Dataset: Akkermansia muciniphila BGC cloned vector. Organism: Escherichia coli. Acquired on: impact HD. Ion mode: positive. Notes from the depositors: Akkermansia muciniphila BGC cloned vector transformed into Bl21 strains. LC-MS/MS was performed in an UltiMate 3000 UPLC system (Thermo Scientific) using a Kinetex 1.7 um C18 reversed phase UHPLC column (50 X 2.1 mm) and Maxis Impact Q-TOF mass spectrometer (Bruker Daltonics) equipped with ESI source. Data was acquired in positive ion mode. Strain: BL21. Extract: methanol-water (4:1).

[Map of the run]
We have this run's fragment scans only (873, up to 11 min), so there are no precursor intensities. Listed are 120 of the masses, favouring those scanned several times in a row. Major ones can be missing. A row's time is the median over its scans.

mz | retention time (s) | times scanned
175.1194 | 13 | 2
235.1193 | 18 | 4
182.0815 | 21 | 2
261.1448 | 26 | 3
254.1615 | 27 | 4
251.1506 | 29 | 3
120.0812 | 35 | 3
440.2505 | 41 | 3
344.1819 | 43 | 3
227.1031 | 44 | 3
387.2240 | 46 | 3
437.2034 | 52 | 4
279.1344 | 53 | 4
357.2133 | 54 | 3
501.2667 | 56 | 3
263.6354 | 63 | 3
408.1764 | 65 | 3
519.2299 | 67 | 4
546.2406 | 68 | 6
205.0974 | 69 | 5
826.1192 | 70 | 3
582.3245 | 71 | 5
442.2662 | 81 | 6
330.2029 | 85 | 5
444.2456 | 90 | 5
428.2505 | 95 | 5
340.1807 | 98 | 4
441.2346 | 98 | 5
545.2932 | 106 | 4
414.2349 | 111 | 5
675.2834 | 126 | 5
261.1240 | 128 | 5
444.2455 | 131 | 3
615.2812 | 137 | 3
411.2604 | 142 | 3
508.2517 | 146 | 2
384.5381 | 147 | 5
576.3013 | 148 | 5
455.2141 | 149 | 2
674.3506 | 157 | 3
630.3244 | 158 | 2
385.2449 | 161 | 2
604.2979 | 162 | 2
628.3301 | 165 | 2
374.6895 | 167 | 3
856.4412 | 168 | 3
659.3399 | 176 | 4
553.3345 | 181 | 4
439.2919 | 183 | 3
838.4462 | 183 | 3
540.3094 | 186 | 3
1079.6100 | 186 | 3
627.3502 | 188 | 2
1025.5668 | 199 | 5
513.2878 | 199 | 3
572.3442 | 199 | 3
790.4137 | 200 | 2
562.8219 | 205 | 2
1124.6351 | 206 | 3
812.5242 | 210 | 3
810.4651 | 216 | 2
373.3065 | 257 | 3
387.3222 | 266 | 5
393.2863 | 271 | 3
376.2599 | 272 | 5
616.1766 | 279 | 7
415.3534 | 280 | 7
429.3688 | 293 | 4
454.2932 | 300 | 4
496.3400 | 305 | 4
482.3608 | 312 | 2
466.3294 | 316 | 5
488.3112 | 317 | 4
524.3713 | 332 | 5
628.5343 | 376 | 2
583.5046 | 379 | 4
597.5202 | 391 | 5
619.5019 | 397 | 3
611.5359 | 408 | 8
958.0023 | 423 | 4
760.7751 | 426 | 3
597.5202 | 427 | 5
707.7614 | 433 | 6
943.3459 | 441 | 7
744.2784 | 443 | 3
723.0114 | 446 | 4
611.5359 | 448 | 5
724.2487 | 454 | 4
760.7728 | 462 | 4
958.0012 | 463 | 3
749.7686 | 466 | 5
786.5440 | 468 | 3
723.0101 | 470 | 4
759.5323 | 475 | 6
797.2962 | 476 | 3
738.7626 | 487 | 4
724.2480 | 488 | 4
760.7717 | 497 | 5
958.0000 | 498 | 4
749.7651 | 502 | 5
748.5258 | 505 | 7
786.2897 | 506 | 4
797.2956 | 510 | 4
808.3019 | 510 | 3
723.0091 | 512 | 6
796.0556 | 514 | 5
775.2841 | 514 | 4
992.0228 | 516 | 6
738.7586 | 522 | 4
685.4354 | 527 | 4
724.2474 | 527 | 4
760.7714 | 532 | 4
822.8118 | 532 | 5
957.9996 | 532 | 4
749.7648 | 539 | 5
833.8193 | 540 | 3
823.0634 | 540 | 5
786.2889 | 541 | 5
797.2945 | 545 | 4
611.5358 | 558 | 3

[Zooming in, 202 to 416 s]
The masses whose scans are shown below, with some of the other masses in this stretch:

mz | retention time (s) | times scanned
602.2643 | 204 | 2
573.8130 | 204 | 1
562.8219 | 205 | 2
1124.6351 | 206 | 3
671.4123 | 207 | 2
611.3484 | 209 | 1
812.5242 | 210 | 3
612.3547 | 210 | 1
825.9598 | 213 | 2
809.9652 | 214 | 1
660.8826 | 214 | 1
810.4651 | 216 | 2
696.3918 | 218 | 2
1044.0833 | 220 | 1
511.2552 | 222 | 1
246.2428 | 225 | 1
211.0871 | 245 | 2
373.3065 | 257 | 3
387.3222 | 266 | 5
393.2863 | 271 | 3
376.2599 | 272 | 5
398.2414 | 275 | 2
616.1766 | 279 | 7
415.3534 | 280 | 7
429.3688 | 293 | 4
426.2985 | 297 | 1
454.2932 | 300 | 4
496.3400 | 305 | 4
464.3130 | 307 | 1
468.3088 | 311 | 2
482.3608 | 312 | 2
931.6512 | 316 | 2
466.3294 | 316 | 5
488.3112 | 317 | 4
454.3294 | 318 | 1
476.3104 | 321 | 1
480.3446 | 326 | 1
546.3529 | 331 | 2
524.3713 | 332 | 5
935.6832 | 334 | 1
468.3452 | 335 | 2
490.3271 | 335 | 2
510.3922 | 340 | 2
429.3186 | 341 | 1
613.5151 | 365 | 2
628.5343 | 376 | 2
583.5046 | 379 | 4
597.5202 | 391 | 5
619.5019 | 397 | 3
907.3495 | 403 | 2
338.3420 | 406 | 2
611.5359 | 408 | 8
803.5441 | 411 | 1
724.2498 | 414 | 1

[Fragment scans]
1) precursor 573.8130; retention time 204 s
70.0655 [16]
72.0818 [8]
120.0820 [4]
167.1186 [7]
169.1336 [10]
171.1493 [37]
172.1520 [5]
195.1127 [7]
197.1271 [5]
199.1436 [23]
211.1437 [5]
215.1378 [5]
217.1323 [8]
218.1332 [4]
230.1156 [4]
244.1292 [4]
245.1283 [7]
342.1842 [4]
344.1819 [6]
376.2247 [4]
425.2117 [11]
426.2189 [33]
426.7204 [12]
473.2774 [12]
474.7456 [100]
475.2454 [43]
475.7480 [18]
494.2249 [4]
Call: Fragments with one fitting formula: 167.1186 C9H15N2O+, 70.0655 C4H8N+.

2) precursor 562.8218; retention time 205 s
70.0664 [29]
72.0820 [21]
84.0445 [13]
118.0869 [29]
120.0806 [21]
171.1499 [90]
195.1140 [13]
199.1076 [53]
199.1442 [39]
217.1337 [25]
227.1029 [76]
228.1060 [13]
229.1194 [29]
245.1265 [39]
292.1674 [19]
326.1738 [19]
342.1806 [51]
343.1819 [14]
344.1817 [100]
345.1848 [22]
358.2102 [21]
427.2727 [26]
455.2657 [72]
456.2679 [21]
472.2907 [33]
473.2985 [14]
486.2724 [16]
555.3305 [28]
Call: Fragments with one fitting formula: 171.1499 C9H19N2O+, 120.0806 C8H10N+, 118.0869 C5H12NO2+, 84.0445 C4H6NO+.

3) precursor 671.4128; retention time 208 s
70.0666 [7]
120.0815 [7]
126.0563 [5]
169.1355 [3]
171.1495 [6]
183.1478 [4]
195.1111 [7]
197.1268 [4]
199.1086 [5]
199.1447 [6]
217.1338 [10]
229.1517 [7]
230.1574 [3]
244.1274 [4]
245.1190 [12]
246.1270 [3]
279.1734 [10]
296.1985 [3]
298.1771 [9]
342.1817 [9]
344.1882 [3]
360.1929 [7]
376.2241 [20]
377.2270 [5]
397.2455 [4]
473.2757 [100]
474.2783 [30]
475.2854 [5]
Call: Tentatively CC(C)CC(NC(=O)C(Cc1ccccc1)NC(=O)C1CCCN1C(=O)C1CCCN1C(=O)C(NC(=O)C(N)C(C)C)C(C)C)C(=O)O or a related isomer (C35H54N6O7, [M+H]+). Likely class: Polypeptides.
Fragment ions:
m/z 120.0815 C8H10N+
m/z 126.0563 C6H8NO2+
m/z 171.1495 C9H19N2O+
m/z 199.1086 C9H15N2O3+
m/z 199.1447 C10H19N2O2+
m/z 217.1338 C13H17N2O+
m/z 298.1771 C14H24N3O4+
m/z 342.1817 C19H24N3O3+
m/z 360.1929 C19H26N3O4+
m/z 376.2241 C20H30N3O4+
m/z 473.2757 C25H37N4O5+
m/z 475.2854 C31H39O4+

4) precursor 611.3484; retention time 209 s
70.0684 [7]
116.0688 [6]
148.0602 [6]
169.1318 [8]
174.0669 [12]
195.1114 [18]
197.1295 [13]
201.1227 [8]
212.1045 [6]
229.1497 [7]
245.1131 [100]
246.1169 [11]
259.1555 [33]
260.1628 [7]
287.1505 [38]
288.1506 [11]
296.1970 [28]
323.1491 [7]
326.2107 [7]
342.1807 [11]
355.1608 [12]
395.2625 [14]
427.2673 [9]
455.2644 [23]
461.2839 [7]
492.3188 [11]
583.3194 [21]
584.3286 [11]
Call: Mass differences fit C2H4 to 583.3194.

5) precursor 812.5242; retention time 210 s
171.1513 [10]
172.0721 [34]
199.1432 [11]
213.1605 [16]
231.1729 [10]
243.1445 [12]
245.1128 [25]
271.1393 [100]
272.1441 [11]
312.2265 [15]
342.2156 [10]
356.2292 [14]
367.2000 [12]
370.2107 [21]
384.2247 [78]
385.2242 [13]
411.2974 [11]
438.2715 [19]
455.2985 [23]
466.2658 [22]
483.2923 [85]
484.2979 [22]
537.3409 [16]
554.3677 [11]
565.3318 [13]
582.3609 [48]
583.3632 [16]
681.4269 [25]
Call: Fragments with one fitting formula: 172.0721 C6H10N3O3+.

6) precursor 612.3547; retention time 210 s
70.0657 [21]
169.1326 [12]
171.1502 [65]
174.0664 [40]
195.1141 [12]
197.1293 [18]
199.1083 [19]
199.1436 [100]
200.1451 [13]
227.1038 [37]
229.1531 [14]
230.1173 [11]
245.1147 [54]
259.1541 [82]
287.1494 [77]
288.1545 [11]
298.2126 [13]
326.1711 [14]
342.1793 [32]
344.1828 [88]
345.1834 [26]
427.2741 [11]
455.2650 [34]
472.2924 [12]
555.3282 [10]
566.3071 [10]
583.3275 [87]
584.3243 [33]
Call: Mass differences fit C2H4 to 584.3243. Fragments with one fitting formula: 171.1502 C9H19N2O+, 70.0657 C4H8N+.

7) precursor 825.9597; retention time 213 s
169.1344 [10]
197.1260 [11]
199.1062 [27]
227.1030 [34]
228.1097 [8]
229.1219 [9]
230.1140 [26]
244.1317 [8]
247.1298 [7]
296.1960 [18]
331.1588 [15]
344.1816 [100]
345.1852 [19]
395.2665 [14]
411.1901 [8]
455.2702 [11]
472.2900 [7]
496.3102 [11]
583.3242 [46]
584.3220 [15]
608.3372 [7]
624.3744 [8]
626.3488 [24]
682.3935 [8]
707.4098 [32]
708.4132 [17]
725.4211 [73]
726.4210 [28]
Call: Fragments with one fitting formula: 169.1344 C9H17N2O+.

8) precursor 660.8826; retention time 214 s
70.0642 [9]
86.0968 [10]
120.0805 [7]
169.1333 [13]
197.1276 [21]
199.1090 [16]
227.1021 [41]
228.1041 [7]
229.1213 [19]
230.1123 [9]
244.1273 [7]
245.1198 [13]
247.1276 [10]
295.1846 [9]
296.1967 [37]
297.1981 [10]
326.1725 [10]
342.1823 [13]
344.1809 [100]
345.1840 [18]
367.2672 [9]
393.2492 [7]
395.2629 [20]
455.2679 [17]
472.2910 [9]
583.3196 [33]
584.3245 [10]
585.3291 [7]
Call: Fragments with one fitting formula: 120.0805 C8H10N+, 86.0968 C5H12N+.

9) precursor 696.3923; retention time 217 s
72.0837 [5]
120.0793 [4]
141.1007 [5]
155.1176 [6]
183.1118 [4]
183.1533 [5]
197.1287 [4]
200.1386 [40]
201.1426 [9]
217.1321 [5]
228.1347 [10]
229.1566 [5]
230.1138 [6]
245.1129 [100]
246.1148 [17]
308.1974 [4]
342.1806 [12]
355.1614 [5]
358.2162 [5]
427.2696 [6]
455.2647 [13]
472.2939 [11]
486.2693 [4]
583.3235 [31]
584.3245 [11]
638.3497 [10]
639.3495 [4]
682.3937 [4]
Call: Ion C32H54N7O10+, likely [M+H]+ of C32H53N7O10; structure open. A better scan would help confirm this.
Fragment ions:
m/z 155.1176 C8H15N2O+
m/z 228.1347 C10H18N3O3+
m/z 230.1138 C9H16N3O4+
m/z 308.1974 C16H26N3O3+
m/z 427.2696 C23H39O7+
m/z 472.2939 C25H38N5O4+

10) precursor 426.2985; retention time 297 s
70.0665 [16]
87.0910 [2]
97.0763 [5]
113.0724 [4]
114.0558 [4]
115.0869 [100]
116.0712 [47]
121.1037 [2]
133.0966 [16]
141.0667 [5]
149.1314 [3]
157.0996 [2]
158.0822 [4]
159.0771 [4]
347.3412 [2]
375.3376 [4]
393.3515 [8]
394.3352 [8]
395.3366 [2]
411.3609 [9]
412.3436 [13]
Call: Fragments with one fitting formula: 141.0667 C6H9N2O2+, 116.0712 C5H10NO2+, 115.0869 C5H11N2O+, 97.0763 C5H9N2+.

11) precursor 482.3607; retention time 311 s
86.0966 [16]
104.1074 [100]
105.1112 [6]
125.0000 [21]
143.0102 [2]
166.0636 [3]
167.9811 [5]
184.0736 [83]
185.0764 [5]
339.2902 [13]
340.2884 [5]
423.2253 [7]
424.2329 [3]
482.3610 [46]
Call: Likely the lipid LPC O-16:0 (C24H52NO6P, [M+H]+).
Fragment ions:
m/z 86.0966 C5H12N+
m/z 104.1074 C5H14NO+
m/z 125.0000 C2H6O4P+
m/z 184.0736 C5H15NO4P+
m/z 339.2902 C21H39O3+
m/z 482.3610 C24H53NO6P+ (precursor)

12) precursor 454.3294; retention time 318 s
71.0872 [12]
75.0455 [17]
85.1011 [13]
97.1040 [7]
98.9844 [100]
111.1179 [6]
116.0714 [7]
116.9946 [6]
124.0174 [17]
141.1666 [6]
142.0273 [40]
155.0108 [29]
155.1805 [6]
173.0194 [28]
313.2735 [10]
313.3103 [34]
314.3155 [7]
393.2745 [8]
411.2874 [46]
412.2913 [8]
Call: A weak lead: LPE O-17:0, C22H48NO6P, [M+H]+.
Fragment ions:
m/z 85.1011 C6H13+
m/z 98.9844 H4O4P+
m/z 111.1179 C8H15+
m/z 116.0714 C5H10NO2+
m/z 142.0273 C2H9NO4P+
m/z 155.0108 C3H8O5P+
m/z 155.1805 C11H23+
m/z 313.2735 C19H37O3+
m/z 313.3103 C20H41O2+
m/z 411.2874 C20H44O6P+

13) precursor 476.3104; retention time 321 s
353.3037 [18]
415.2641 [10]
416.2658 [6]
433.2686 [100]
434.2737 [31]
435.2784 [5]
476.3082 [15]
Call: Appears at about the same time as scan 12, and the two masses fit one molecule, C22H48NO6P, as [M+H]+ there and [M+Na]+ here. A weak lead: LPE O-17:0, C22H48NO6P, [M+Na]+.
Fragment ions:
m/z 353.3037 C20H42NaO3+
m/z 433.2686 C20H43NaO6P+
m/z 476.3082 C22H48NNaO6P+ (precursor)

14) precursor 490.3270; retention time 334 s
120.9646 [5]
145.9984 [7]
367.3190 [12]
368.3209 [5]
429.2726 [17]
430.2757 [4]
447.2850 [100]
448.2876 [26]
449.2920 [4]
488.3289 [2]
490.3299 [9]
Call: Likely the lipid LPE O-18:0 (C23H50NO6P, [M+Na]+). This ion alone may not settle the call.
Fragment ions:
m/z 145.9984 C2H6NNaO3P+
m/z 367.3190 C21H44NaO3+
m/z 447.2850 C21H45NaO6P+
m/z 490.3299 C23H50NNaO6P+ (precursor)

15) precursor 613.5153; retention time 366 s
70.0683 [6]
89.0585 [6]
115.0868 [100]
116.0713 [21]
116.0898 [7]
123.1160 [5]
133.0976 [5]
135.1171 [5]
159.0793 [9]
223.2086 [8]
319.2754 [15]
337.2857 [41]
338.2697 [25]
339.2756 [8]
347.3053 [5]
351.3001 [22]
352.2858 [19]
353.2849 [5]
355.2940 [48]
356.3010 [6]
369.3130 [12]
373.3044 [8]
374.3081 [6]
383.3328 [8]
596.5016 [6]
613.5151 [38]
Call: Ion C35H69N2O6+, likely [M+H]+ of C35H68N2O6; structure open. Likely class: Carboxylic acids and derivatives.
Structure candidates for C35H68N2O6 [M+H]+, most likely first:
CC(C)CCCCCCCCCC(O)CC(=O)OC(CCCCCCCCCC(C)C)CC(=O)NC(CCCN)C(=O)O (in silico) (0.14)
none of these (0.86)
Fragment ions:
m/z 115.0868 C5H11N2O+
m/z 116.0713 C5H10NO2+
m/z 133.0976 C5H13N2O2+
m/z 135.1171 C10H15+
m/z 319.2754 C20H35N2O+
m/z 337.2857 C20H37N2O2+
m/z 338.2697 C20H36NO3+
m/z 351.3001 C21H39N2O2+
m/z 352.2858 C21H38NO3+
m/z 369.3130 C21H41N2O3+
m/z 613.5151 C35H69N2O6+ (precursor)

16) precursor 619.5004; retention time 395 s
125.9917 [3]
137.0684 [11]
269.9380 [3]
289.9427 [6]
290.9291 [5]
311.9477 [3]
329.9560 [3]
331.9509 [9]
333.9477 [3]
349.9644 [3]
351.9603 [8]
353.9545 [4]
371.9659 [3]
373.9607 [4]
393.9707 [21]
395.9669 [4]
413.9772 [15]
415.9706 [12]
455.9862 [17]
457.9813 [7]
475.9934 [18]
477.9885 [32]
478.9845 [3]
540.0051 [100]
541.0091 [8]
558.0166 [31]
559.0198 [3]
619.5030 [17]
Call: Ion formula C35H68N2NaO5+; adduct and structure open. This ion alone may not settle the call. Some main peaks are unassigned, so the spectrum may be mixed.

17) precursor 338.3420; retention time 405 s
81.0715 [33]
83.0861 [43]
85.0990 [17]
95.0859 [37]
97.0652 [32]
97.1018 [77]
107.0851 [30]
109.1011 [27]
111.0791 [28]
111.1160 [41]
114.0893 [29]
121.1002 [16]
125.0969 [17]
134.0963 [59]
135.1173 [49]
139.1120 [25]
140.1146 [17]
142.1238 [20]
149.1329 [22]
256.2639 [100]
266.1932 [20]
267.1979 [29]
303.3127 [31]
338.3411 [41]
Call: Ion formula C22H44NO+; adduct and structure open.
Structure candidates for C22H43NO [M+H]+, most likely first:
N-Cyclohexanecarbonylpentadecylamine, NCCCCCCCCCCCCCCCC(=O)C1CCCCC1 (0.10)
none of these (0.90)
Fragment ions:
m/z 83.0861 C6H11+
m/z 95.0859 C7H11+
m/z 97.0652 C6H9O+
m/z 97.1018 C7H13+
m/z 107.0851 C8H11+
m/z 109.1011 C8H13+
m/z 125.0969 C8H13O+
m/z 135.1173 C10H15+
m/z 139.1120 C9H15O+
m/z 142.1238 C8H16NO+
m/z 149.1329 C11H17+
m/z 256.2639 C16H34NO+
m/z 338.3411 C22H44NO+ (precursor)

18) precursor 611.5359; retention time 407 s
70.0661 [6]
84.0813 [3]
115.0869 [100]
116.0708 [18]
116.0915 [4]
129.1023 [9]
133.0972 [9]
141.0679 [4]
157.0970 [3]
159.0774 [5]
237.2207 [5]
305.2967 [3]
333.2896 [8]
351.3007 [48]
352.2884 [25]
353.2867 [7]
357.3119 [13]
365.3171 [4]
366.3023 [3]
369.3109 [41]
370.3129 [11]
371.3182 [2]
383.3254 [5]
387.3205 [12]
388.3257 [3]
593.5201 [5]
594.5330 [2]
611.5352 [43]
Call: Ion C36H71N2O5+, likely [M+H]+ of C36H70N2O5; structure open. Likely class: Carboxylic acids and derivatives.
Structure candidates for C36H70N2O5 [M+H]+, most likely first:
CCCCCCCCCCCCCC(CC(=O)NC(CCCN)C(=O)O)OC(=O)CCCCCCCCCCCC(C)C (in silico) (0.08)
CCCCCCCCCCCCCCC(=O)OC(CCCCCCCCCCCCC)CC(=O)NC(CCCN)C(=O)O (in silico) (0.03)
CC(C)CCCCCCCCCCCC(=O)OC(CCCCCCCCCCC(C)C)CC(=O)NC(CCCN)C(=O)O (in silico) (0.03)
none of these (0.86)
Fragment ions:
m/z 70.0661 C4H8N+
m/z 115.0869 C5H11N2O+
m/z 116.0708 C5H10NO2+
m/z 129.1023 C6H13N2O+
m/z 133.0972 C5H13N2O2+
m/z 159.0774 C6H11N2O3+
m/z 333.2896 C21H37N2O+
m/z 351.3007 C21H39N2O2+
m/z 357.3119 C20H41N2O3+
m/z 365.3171 C22H41N2O2+
m/z 369.3109 C21H41N2O3+
m/z 611.5352 C36H71N2O5+ (precursor)

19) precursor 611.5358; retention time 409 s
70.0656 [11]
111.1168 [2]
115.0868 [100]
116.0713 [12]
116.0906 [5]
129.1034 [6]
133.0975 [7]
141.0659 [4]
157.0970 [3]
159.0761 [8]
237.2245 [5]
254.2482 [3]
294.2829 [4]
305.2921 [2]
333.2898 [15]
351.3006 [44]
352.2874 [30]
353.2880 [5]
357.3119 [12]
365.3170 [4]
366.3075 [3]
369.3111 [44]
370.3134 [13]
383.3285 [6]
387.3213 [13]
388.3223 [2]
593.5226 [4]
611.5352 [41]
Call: Ion C36H71N2O5+, likely [M+H]+ of C36H70N2O5; structure open. Likely class: Carboxylic acids and derivatives.
Structure candidates for C36H70N2O5 [M+H]+, most likely first:
CCCCCCCCCCCCCC(CC(=O)NC(CCCN)C(=O)O)OC(=O)CCCCCCCCCCCC(C)C (in silico) (0.08)
CCCCCCCCCCCCCCC(=O)OC(CCCCCCCCCCCCC)CC(=O)NC(CCCN)C(=O)O (in silico) (0.03)
CC(C)CCCCCCCCCCCC(=O)OC(CCCCCCCCCCC(C)C)CC(=O)NC(CCCN)C(=O)O (in silico) (0.03)
none of these (0.86)
Fragment ions:
m/z 70.0656 C4H8N+
m/z 115.0868 C5H11N2O+
m/z 116.0713 C5H10NO2+
m/z 129.1034 C6H13N2O+
m/z 133.0975 C5H13N2O2+
m/z 141.0659 C6H9N2O2+
m/z 159.0761 C6H11N2O3+
m/z 333.2898 C21H37N2O+
m/z 351.3006 C21H39N2O2+
m/z 357.3119 C20H41N2O3+
m/z 369.3111 C21H41N2O3+
m/z 383.3285 C22H43N2O3+
m/z 387.3213 C21H43N2O4+
m/z 611.5352 C36H71N2O5+ (precursor)

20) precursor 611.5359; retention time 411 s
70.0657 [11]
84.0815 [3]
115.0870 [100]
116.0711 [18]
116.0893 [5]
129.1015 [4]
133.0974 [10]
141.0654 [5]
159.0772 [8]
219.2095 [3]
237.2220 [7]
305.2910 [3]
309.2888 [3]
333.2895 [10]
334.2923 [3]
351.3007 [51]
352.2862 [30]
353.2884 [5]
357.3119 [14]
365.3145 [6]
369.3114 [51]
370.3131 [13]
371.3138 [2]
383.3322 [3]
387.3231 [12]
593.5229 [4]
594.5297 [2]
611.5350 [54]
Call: Ion C36H71N2O5+, likely [M+H]+ of C36H70N2O5; structure open. Likely class: Carboxylic acids and derivatives.
Structure candidates for C36H70N2O5 [M+H]+, most likely first:
CCCCCCCCCCCCCC(CC(=O)NC(CCCN)C(=O)O)OC(=O)CCCCCCCCCCCC(C)C (in silico) (0.08)
CCCCCCCCCCCCCCC(=O)OC(CCCCCCCCCCCCC)CC(=O)NC(CCCN)C(=O)O (in silico) (0.03)
CC(C)CCCCCCCCCCCC(=O)OC(CCCCCCCCCCC(C)C)CC(=O)NC(CCCN)C(=O)O (in silico) (0.03)
none of these (0.86)
Fragment ions:
m/z 70.0657 C4H8N+
m/z 115.0870 C5H11N2O+
m/z 116.0711 C5H10NO2+
m/z 133.0974 C5H13N2O2+
m/z 141.0654 C6H9N2O2+
m/z 159.0772 C6H11N2O3+
m/z 237.2220 C16H29O+
m/z 351.3007 C21H39N2O2+
m/z 352.2862 C21H38NO3+
m/z 357.3119 C20H41N2O3+
m/z 369.3114 C21H41N2O3+
m/z 387.3231 C21H43N2O4+
m/z 611.5350 C36H71N2O5+ (precursor)

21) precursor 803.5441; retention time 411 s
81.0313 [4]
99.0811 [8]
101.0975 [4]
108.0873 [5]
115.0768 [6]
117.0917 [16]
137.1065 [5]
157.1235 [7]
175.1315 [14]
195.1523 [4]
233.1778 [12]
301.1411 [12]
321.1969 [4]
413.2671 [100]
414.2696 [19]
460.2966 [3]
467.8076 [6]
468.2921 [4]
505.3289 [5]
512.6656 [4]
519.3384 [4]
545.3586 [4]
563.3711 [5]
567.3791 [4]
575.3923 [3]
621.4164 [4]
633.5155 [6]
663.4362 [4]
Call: Best ion formula, uncertain: C48H76NaO8+. Likely class: Steroids and steroid derivatives.
Fragment ions:
m/z 99.0811 C6H11O+
m/z 117.0917 C6H13O2+
m/z 157.1235 C9H17O2+
m/z 301.1411 C16H22NaO4+
m/z 413.2671 C24H38NaO4+
m/z 505.3289 C31H46NaO4+
m/z 563.3711 C34H52NaO5+

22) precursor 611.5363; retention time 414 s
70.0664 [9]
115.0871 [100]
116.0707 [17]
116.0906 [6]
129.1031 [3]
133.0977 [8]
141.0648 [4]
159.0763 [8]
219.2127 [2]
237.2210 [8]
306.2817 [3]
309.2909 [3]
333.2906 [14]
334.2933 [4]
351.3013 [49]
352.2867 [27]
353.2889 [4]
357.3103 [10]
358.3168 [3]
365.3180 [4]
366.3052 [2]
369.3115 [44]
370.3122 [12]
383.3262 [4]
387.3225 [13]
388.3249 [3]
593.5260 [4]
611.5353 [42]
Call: Ion C36H71N2O5+, likely [M+H]+ of C36H70N2O5; structure open. Likely class: Carboxylic acids and derivatives.
Structure candidates for C36H70N2O5 [M+H]+, most likely first:
CCCCCCCCCCCCCC(CC(=O)NC(CCCN)C(=O)O)OC(=O)CCCCCCCCCCCC(C)C (in silico) (0.08)
CCCCCCCCCCCCCCC(=O)OC(CCCCCCCCCCCCC)CC(=O)NC(CCCN)C(=O)O (in silico) (0.03)
CC(C)CCCCCCCCCCCC(=O)OC(CCCCCCCCCCC(C)C)CC(=O)NC(CCCN)C(=O)O (in silico) (0.03)
none of these (0.86)
Fragment ions:
m/z 115.0871 C5H11N2O+
m/z 116.0707 C5H10NO2+
m/z 133.0977 C5H13N2O2+
m/z 159.0763 C6H11N2O3+
m/z 237.2210 C16H29O+
m/z 333.2906 C21H37N2O+
m/z 351.3013 C21H39N2O2+
m/z 352.2867 C21H38NO3+
m/z 365.3180 C22H41N2O2+
m/z 369.3115 C21H41N2O3+
m/z 387.3225 C21H43N2O4+
m/z 593.5260 C36H69N2O4+
m/z 611.5353 C36H71N2O5+ (precursor)

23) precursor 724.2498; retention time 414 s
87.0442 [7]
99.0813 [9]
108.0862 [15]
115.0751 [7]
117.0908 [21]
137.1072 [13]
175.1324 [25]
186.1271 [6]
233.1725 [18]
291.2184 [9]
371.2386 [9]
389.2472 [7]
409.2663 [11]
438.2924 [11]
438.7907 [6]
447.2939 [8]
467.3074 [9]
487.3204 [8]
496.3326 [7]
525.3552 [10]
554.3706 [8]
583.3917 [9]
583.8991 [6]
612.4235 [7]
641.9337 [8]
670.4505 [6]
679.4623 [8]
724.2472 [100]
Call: Fragments with one fitting formula: 137.1072 C8H13N2+, 99.0813 C6H11O+, 87.0442 C4H7O2+.

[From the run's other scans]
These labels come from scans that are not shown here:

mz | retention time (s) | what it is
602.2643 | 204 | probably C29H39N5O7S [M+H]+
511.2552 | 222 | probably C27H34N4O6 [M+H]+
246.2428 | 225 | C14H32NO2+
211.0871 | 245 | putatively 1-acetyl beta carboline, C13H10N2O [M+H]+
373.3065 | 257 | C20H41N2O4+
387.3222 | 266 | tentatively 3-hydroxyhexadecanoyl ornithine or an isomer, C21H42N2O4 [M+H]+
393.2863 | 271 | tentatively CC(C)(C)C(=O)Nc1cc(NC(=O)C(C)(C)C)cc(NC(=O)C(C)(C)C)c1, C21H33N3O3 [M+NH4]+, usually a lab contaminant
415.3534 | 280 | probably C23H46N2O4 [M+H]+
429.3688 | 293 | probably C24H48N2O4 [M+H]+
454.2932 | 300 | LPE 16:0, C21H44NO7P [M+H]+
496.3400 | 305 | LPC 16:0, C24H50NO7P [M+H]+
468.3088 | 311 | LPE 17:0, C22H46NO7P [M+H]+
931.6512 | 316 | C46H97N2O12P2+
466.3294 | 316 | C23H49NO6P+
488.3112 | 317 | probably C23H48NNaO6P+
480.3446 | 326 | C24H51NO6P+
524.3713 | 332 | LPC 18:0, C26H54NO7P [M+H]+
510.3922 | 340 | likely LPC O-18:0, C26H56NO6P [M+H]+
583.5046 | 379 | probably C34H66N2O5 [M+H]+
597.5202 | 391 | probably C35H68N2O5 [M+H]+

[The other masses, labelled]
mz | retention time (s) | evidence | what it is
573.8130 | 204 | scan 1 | unknown
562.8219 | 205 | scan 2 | unknown
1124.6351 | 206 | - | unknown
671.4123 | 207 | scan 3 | tentatively CC(C)CC(NC(=O)C(Cc1ccccc1)NC(=O)C1CCCN1C(=O)C1CCCN1C(=O)C(NC(=O)C(N)C(C)C)C(C)C)C(=O)O or an isomer, C35H54N6O7 [M+H]+
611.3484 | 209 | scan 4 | unknown
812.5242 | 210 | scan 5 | unknown
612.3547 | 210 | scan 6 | unknown
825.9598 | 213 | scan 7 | unknown
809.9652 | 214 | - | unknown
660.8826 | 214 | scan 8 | unknown
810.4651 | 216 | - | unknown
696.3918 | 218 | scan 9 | probably C32H53N7O10 [M+H]+
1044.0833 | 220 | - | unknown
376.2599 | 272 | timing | probably [M+H]+ of the molecule that gives 393.2863 (C21H33N3O3), usually a lab contaminant
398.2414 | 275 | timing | probably [M+Na]+ of the molecule that gives 393.2863 (C21H33N3O3), usually a lab contaminant
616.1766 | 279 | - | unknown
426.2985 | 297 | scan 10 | unknown
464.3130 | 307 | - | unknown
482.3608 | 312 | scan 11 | likely LPC O-16:0, C24H52NO6P [M+H]+
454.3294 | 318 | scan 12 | tentatively LPE O-17:0, C22H48NO6P [M+H]+
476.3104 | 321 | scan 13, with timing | probably [M+Na]+ of the molecule that gives 454.3294 (tentatively LPE O-17:0)
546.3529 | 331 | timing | probably [M+Na]+ of the molecule that gives 524.3713 (LPC 18:0)
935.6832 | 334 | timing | probably [2M+H]+ of the molecule that gives 490.3271 (likely LPE O-18:0)
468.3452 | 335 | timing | probably [M+H]+ of the molecule that gives 490.3271 (likely LPE O-18:0)
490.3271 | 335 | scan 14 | likely LPE O-18:0, C23H50NO6P [M+Na]+
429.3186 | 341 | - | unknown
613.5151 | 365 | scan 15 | probably C35H68N2O6 [M+H]+
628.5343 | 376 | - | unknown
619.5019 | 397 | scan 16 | probably C35H68N2NaO5+ (the spectrum may be mixed)
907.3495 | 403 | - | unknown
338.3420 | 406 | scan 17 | C22H44NO+
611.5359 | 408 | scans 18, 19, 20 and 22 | probably C36H70N2O5 [M+H]+
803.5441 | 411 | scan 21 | tentatively C48H76NaO8+
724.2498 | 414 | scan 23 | unknown

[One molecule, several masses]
- At 271 s, 3 masses probably come from one molecule, tentatively CC(C)(C)C(=O)Nc1cc(NC(=O)C(C)(C)C)cc(NC(=O)C(C)(C)C)c1 (C21H33N3O3), usually a lab contaminant: 393.2863 [M+NH4]+, 376.2599 [M+H]+ and 398.2414 [M+Na]+.
- At 318 s, 2 masses probably come from one molecule, tentatively LPE O-17:0 (C22H48NO6P): 454.3294 [M+H]+ and 476.3104 [M+Na]+.
- At 332 s, 2 masses probably come from one molecule, LPC 18:0 (C26H54NO7P): 524.3713 [M+H]+ and 546.3529 [M+Na]+.
- At 335 s, 3 masses probably come from one molecule, likely LPE O-18:0 (C23H50NO6P): 490.3271 [M+Na]+, 468.3452 [M+H]+ and 935.6832 [2M+H]+.